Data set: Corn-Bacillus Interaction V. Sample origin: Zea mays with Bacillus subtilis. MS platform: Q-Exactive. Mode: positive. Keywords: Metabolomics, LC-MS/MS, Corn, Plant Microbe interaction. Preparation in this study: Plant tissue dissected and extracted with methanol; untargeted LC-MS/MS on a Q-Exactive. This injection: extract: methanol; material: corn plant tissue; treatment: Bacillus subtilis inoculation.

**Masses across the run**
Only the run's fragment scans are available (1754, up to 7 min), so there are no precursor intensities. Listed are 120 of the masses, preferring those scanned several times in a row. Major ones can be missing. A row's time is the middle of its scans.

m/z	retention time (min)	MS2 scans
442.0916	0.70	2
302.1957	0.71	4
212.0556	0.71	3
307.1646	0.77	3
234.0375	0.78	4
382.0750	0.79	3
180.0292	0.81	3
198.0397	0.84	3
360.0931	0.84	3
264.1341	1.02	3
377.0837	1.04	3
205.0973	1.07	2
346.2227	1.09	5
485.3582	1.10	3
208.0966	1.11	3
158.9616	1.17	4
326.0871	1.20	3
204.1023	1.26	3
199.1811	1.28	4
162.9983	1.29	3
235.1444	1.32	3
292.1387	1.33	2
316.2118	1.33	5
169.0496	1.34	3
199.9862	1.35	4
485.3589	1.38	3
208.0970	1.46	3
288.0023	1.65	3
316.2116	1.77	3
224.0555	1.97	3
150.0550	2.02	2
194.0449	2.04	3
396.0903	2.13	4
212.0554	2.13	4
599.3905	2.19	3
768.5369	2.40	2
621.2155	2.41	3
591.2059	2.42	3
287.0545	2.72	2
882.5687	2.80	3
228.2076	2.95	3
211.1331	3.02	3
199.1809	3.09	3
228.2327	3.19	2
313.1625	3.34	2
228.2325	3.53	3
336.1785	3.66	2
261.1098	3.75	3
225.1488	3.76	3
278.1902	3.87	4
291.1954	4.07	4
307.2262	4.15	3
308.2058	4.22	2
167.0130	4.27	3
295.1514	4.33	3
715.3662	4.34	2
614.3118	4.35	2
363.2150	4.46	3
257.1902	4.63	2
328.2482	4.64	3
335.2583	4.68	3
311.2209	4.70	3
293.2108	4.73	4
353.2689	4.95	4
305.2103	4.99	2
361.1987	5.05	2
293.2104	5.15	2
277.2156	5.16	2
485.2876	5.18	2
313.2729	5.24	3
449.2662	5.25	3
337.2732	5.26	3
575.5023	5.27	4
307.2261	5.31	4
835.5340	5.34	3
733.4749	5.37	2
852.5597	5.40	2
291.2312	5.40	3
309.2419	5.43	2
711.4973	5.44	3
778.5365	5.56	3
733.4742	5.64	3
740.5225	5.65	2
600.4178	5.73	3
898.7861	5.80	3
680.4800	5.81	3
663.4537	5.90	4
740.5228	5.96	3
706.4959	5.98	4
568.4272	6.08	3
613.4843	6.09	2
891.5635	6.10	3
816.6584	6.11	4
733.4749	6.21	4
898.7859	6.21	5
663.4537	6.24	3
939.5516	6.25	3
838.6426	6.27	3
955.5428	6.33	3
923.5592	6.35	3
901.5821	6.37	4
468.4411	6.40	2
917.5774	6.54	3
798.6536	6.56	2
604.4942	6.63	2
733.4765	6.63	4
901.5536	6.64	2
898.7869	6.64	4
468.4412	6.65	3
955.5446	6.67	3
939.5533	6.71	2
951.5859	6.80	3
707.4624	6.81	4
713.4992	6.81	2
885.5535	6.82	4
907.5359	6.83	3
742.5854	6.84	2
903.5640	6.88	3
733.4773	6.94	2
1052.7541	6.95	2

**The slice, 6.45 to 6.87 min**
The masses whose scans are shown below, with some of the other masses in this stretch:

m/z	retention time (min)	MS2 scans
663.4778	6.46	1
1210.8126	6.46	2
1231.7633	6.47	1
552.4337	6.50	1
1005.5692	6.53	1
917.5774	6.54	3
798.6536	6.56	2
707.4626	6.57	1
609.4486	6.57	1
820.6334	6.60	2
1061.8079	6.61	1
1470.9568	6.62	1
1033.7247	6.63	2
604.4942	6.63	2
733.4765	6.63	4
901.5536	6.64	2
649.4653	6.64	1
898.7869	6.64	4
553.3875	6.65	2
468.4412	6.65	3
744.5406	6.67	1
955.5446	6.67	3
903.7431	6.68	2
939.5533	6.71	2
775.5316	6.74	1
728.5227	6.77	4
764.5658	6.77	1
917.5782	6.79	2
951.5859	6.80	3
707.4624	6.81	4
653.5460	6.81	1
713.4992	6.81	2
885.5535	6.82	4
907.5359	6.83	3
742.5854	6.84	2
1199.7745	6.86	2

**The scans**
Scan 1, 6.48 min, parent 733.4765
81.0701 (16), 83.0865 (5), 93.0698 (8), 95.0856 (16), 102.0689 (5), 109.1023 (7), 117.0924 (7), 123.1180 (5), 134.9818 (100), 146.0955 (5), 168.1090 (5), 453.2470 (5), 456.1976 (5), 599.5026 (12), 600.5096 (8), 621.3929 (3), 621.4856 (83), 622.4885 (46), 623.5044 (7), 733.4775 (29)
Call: [M+Na]+ of C40H71O8P; a weak lead is CCCCCC=CCC=CCCCCCCCC(=O)OCC(COP(=O)(O)OC)OC(=O)CCCCCCCC=CCC=CCCCCC or something close to it. This scan alone may not settle the call.
Annotated peaks:
- 81.0701 C6H9+
- 83.0865 C6H11+
- 93.0698 C7H9+
- 95.0856 C7H11+
- 134.9818 CH5NaO4P+
- 733.4775 C40H71NaO8P+ (precursor)

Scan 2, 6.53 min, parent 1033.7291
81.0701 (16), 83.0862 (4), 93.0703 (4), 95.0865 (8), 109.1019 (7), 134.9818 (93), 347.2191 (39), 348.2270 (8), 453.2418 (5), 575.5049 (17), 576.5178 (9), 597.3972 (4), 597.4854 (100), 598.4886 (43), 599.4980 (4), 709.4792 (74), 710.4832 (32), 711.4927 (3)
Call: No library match. No confident formula. Small ions: 109.1019 C8H13+, 81.0701 C6H9+.

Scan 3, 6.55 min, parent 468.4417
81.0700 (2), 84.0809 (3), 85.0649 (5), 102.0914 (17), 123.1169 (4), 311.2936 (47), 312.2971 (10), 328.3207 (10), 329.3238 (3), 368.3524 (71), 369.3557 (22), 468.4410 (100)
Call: [M+H]+ of C29H57NO3; a weak lead is CCCCCCCCCCCCCCCCCC(=O)OCCN1C(C)(C)CC(O)CC1(C)C or something close to it. Likely class: Fatty Acyls.
Annotated peaks:
- 84.0809 C5H10N+
- 85.0649 C5H9O+
- 102.0914 C5H12NO+
- 123.1169 C9H15+
- 311.2936 C20H39O2+
- 328.3207 C20H42NO2+
- 368.3524 C23H46NO2+
- 468.4410 C29H58NO3+ (precursor)

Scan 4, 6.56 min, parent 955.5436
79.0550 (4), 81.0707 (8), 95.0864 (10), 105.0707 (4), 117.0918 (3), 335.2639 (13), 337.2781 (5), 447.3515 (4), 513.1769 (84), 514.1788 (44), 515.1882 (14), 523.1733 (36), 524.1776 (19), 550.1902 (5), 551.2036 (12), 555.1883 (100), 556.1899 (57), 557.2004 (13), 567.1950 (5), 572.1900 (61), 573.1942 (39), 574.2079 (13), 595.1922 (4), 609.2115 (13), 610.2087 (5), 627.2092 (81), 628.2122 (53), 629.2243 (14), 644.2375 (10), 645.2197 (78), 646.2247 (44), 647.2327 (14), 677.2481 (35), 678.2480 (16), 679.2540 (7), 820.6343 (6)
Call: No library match. No confident formula. Small ions: 95.0864 C7H11+, 81.0707 C6H9+.

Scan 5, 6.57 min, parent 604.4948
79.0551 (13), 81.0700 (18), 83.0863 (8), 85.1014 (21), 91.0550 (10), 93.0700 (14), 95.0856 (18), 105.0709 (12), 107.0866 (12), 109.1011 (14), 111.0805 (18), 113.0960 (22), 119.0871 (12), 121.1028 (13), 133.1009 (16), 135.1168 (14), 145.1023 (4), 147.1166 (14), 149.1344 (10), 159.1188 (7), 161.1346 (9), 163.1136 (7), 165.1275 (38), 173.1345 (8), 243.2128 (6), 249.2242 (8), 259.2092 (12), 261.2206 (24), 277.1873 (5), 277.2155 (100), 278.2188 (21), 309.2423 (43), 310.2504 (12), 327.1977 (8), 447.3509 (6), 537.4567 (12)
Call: C37H66NO5+; most likely C37H62O5 as [M+NH4]+. No structure assigned.
Annotated peaks:
- 79.0551 C6H7+
- 81.0700 C6H9+
- 83.0863 C6H11+
- 85.1014 C6H13+
- 91.0550 C7H7+
- 93.0700 C7H9+
- 95.0856 C7H11+
- 109.1011 C8H13+
- 111.0805 C7H11O+
- 113.0960 C7H13O+
- 133.1009 C10H13+
- 135.1168 C10H15+
- 147.1166 C11H15+
- 165.1275 C11H17O+
- 261.2206 C18H29O+
- 277.2155 C18H29O2+
- 309.2423 C19H33O3+
- 537.4567 C36H59NO2+•

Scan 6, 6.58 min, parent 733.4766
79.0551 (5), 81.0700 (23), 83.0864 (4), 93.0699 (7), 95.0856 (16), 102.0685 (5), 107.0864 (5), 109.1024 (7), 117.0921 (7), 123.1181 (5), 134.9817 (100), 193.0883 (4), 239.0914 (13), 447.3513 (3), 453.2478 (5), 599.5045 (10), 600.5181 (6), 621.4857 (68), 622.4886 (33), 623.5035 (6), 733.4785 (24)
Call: [M+Na]+ of C40H71O8P; a weak lead is CCCCCC=CCC=CCCCCCCCC(=O)OCC(COP(=O)(O)OC)OC(=O)CCCCCCCC=CCC=CCCCCC or something close to it. This scan alone may not settle the call.
Annotated peaks:
- 79.0551 C6H7+
- 81.0700 C6H9+
- 83.0864 C6H11+
- 93.0699 C7H9+
- 95.0856 C7H11+
- 107.0864 C8H11+
- 134.9817 CH5NaO4P+
- 239.0914 C12H15O5+
- 599.5045 C39H67O4+
- 623.5035 C39H68NaO4+
- 733.4785 C40H71NaO8P+ (precursor)

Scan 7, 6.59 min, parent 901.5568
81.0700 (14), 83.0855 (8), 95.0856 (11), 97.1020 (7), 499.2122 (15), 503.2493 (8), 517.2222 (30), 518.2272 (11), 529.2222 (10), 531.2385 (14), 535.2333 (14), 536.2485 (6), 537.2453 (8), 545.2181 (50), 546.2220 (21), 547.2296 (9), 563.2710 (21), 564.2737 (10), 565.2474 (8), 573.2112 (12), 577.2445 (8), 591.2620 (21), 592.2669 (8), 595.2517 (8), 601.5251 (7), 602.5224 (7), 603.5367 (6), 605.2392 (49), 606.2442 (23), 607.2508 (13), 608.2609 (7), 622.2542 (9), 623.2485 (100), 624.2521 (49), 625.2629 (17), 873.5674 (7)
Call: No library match. No confident formula. Small ions: 97.1020 C7H13+, 95.0856 C7H11+, 83.0855 C6H11+, 81.0700 C6H9+.

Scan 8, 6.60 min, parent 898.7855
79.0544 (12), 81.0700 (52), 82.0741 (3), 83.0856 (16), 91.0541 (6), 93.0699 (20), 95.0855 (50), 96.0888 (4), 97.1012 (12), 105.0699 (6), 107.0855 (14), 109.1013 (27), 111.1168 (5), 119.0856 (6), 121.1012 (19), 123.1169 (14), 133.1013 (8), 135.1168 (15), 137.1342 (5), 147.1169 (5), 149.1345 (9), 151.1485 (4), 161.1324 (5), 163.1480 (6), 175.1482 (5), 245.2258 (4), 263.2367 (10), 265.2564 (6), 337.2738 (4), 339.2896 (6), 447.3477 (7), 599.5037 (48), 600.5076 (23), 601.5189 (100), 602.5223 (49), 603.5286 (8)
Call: triacylglycerol; TG 54:5; C57H100O6; [M+NH4]+.
Annotated peaks:
- 79.0544 C6H7+
- 81.0700 C6H9+
- 83.0856 C6H11+
- 91.0541 C7H7+
- 93.0699 C7H9+
- 95.0855 C7H11+
- 97.1012 C7H13+
- 105.0699 C8H9+
- 107.0855 C8H11+
- 109.1013 C8H13+
- 111.1168 C8H15+
- 119.0856 C9H11+
- 121.1012 C9H13+
- 123.1169 C9H15+
- 133.1013 C10H13+
- 135.1168 C10H15+
- 147.1169 C11H15+
- 161.1324 C12H17+
- 163.1480 C12H19+
- 175.1482 C13H19+
- 245.2258 C18H29+
- 263.2367 C18H31O+
- 337.2738 C21H37O3+
- 339.2896 C21H39O3+
- 447.3477 C28H47O4+
- 599.5037 C39H67O4+
- 601.5189 C39H69O4+

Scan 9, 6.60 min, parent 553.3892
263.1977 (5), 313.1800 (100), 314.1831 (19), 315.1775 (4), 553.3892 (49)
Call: C30H58NaO5S+; most likely C30H58O5S as [M+Na]+. No structure assigned.
Chance of each structure for C30H58O5S [M+Na]+:
- Didodecyl 3,3'-sulphinylbispropionate, CCCCCCCCCCCCOC(=O)CC[S+]([O-])CCC(=O)OCCCCCCCCCCCC 0.37
- none of these 0.63
Annotated peaks:
- 263.1977 C15H28NaO2+
- 313.1800 C15H30NaO3S+
- 553.3892 C30H58NaO5S+ (precursor)

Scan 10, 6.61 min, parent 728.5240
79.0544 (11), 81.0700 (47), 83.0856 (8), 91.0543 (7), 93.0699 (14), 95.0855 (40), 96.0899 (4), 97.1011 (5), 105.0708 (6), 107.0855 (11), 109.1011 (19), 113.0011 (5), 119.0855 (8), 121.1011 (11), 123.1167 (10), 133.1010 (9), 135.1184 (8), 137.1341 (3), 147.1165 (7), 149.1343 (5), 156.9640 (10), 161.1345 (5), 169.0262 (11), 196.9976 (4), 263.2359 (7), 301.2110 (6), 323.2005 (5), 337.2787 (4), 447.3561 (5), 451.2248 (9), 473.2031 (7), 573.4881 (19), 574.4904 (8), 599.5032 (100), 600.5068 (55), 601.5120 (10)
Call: Likely CCCCCC=CCC=CCCCCCCCC(=O)OCC(COP(=O)(O)OC)OC(=O)CCCCCCCC=CCC=CCCCCC or a close isomer (C40H71O8P, [M+NH4]+).
Annotated peaks:
- 79.0544 C6H7+
- 81.0700 C6H9+
- 83.0856 C6H11+
- 91.0543 C7H7+
- 93.0699 C7H9+
- 95.0855 C7H11+
- 97.1011 C7H13+
- 105.0708 C8H9+
- 107.0855 C8H11+
- 109.1011 C8H13+
- 119.0855 C9H11+
- 121.1011 C9H13+
- 123.1167 C9H15+
- 133.1010 C10H13+
- 147.1165 C11H15+
- 169.0262 C4H10O5P+
- 263.2359 C18H31O+
- 323.2005 C22H27O2+
- 573.4881 C37H65O4+
- 599.5032 C39H67O4+

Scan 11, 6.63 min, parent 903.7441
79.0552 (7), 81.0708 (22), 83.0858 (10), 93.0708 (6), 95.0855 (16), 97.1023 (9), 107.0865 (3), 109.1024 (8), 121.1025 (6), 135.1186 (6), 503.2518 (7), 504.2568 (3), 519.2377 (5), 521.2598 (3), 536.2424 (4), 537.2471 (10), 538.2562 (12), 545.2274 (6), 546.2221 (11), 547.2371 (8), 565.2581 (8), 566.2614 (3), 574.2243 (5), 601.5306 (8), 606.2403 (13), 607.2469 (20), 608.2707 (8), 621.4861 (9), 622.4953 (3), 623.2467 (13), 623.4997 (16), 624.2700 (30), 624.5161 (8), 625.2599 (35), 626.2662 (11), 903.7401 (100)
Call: Comes out with scan 8, and together they fit one molecule, C57H100O6, as [M+NH4]+ there and [M+Na]+ here. That would make the ion C57H100NaO6+.

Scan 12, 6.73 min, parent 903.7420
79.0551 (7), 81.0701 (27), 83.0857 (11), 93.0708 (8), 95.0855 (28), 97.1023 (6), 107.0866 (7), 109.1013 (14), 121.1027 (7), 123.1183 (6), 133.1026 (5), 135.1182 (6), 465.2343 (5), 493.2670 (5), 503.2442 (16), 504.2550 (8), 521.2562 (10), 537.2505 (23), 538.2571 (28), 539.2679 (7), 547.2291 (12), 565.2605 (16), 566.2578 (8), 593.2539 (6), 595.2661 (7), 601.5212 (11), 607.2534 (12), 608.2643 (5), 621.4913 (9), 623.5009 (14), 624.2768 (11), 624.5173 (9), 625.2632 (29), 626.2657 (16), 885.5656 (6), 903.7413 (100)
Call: Appears at about the same time as scan 8, and together they fit one molecule, C57H100O6, as [M+NH4]+ there and [M+Na]+ here. That would make the ion C57H100NaO6+.

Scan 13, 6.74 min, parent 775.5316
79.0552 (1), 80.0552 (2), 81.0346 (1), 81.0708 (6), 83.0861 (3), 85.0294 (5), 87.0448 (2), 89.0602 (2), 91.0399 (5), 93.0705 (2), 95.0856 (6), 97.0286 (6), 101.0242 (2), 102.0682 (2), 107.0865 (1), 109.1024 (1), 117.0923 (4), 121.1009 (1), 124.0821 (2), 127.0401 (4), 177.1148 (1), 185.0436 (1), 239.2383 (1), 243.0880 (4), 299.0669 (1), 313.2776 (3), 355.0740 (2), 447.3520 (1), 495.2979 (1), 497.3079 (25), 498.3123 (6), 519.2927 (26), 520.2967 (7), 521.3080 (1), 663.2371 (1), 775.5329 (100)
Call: Ion formula probably C43H76NaO10+. This scan alone may not settle the call.
Annotated peaks:
- 79.0552 C6H7+
- 81.0708 C6H9+
- 83.0861 C6H11+
- 87.0448 C4H7O2+
- 91.0399 C3H7O3+
- 93.0705 C7H9+
- 95.0856 C7H11+
- 97.0286 C5H5O2+
- 101.0242 C4H5O3+
- 121.1009 C9H13+
- 185.0436 C8H9O5+
- 495.2979 C27H43O8+
- 497.3079 C25H46NaO8+
- 519.2927 C27H44NaO8+
- 521.3080 C27H46NaO8+
- 775.5329 C43H76NaO10+ (precursor)

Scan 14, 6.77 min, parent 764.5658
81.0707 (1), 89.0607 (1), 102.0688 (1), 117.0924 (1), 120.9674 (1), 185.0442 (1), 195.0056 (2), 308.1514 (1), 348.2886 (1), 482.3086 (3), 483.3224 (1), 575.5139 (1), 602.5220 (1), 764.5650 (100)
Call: Probably HexCer 36:2;O3, C42H79NO9, as [M+Na]+.
Annotated peaks:
- 81.0707 C6H9+
- 185.0442 C8H9O5+
- 482.3086 C24H45NNaO7+
- 764.5650 C42H79NNaO9+ (precursor)

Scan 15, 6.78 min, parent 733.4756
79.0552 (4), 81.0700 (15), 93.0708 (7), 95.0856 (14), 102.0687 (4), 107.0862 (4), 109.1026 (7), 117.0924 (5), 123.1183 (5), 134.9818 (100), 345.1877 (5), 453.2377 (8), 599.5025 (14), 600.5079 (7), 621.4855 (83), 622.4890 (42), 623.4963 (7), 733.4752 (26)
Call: [M+Na]+ of C40H71O8P; a weak lead is CCCCCC=CCC=CCCCCCCCC(=O)OCC(COP(=O)(O)OC)OC(=O)CCCCCCCC=CCC=CCCCCC or something close to it. This scan alone may not settle the call.
Annotated peaks:
- 79.0552 C6H7+
- 81.0700 C6H9+
- 93.0708 C7H9+
- 95.0856 C7H11+
- 134.9818 CH5NaO4P+
- 733.4752 C40H71NaO8P+ (precursor)

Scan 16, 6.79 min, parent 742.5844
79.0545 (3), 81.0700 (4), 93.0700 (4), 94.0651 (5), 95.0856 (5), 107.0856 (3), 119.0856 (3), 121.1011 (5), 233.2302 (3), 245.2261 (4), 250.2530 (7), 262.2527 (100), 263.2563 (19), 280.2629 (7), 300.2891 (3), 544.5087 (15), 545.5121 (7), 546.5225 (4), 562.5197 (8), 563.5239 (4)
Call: Elutes with scan 14, and together they fit one molecule, C42H79NO9, as [M+Na]+ there and [M+H]+ here. Lipid HexCer 36:2;O3 (C42H79NO9, [M+H]+); chains and positions are not fixed.
Annotated peaks:
- 81.0700 C6H9+
- 94.0651 C6H8N+
- 95.0856 C7H11+
- 121.1011 C9H13+
- 245.2261 C18H29+
- 250.2530 C17H32N+
- 262.2527 C18H32N+
- 280.2629 C18H34NO+
- 544.5087 C36H66NO2+
- 562.5197 C36H68NO3+

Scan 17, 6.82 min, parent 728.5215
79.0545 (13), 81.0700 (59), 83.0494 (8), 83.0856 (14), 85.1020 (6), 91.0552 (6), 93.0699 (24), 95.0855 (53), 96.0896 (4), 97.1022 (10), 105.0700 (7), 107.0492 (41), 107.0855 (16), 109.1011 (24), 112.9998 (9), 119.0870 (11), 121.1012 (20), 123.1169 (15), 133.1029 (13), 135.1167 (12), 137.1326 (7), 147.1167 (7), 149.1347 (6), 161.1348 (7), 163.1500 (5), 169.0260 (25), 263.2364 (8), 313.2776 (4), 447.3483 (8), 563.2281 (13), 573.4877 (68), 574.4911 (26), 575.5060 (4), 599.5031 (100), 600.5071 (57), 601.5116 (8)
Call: Likely CCCCCC=CCC=CCCCCCCCC(=O)OCC(COP(=O)(O)OC)OC(=O)CCCCCCCC=CCC=CCCCCC or a close isomer (C40H71O8P, [M+NH4]+).
Annotated peaks:
- 79.0545 C6H7+
- 81.0700 C6H9+
- 83.0494 C5H7O+
- 83.0856 C6H11+
- 85.1020 C6H13+
- 91.0552 C7H7+
- 93.0699 C7H9+
- 95.0855 C7H11+
- 105.0700 C8H9+
- 107.0492 C7H7O+
- 107.0855 C8H11+
- 109.1011 C8H13+
- 112.9998 CH6O4P+
- 121.1012 C9H13+
- 123.1169 C9H15+
- 135.1167 C10H15+
- 137.1326 C10H17+
- 147.1167 C11H15+
- 169.0260 C4H10O5P+
- 263.2364 C18H31O+
- 447.3483 C28H47O4+
- 573.4877 C37H65O4+
- 575.5060 C37H67O4+
- 599.5031 C39H67O4+

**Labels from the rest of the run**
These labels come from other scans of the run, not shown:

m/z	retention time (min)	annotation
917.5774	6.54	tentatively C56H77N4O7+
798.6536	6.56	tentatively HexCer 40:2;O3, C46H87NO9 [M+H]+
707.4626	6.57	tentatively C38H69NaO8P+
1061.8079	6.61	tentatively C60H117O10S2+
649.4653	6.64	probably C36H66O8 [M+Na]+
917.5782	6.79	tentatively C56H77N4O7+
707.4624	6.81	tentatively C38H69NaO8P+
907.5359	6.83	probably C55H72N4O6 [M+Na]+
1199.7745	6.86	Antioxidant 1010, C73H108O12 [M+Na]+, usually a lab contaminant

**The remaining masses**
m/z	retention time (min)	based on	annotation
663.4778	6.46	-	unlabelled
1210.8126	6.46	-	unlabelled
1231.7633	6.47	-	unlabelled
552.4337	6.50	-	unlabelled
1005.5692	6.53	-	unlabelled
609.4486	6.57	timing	probably [M+Na]+ of the molecule that gives 604.4942 (C37H62O5)
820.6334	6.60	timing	probably [M+Na]+ of the molecule that gives 798.6536 (tentatively HexCer 40:2;O3)
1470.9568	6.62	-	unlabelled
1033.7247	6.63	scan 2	unlabelled
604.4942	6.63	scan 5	probably C37H62O5 [M+NH4]+
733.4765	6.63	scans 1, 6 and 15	tentatively CCCCCC=CCC=CCCCCCCCC(=O)OCC(COP(=O)(O)OC)OC(=O)CCCCCCCC=CCC=CCCCCC or an isomer, C40H71O8P [M+Na]+
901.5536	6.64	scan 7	unlabelled
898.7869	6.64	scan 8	TG 54:5, C57H100O6 [M+NH4]+
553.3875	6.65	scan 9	probably C30H58O5S [M+Na]+
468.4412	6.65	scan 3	tentatively CCCCCCCCCCCCCCCCCC(=O)OCCN1C(C)(C)CC(O)CC1(C)C or an isomer, C29H57NO3 [M+H]+, usually a lab contaminant
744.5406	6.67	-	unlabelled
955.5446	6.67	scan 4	unlabelled
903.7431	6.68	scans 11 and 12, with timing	probably [M+Na]+ of the molecule that gives 898.7869 (TG 54:5)
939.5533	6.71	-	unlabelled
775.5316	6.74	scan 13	tentatively C43H76NaO10+
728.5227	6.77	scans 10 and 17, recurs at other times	likely CCCCCC=CCC=CCCCCCCCC(=O)OCC(COP(=O)(O)OC)OC(=O)CCCCCCCC=CCC=CCCCCC or an isomer, C40H71O8P [M+NH4]+ (perhaps background, or a peak's tail)
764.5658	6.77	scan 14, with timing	probably [M+Na]+ of the molecule that gives 742.5854 (HexCer 36:2;O3)
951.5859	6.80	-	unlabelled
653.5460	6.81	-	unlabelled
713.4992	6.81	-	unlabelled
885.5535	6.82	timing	probably [M+H]+ of the molecule that gives 907.5359 (C55H72N4O6)
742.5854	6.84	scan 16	HexCer 36:2;O3, C42H79NO9 [M+H]+

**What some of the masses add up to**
- At 6.56 min, 2 masses probably come from one molecule, tentatively HexCer 40:2;O3 (C46H87NO9): 798.6536 [M+H]+ and 820.6334 [M+Na]+.
- At 6.63 min, 2 masses probably come from one molecule, C37H62O5: 604.4942 [M+NH4]+ and 609.4486 [M+Na]+.
- At 6.64 min, 2 masses probably come from one molecule, TG 54:5 (C57H100O6): 898.7869 [M+NH4]+ and 903.7431 [M+Na]+.
- At 6.83 min, 2 masses probably come from one molecule, C55H72N4O6: 907.5359 [M+Na]+ and 885.5535 [M+H]+.
- At 6.84 min, 2 masses probably come from one molecule, HexCer 36:2;O3 (C42H79NO9): 742.5854 [M+H]+ and 764.5658 [M+Na]+.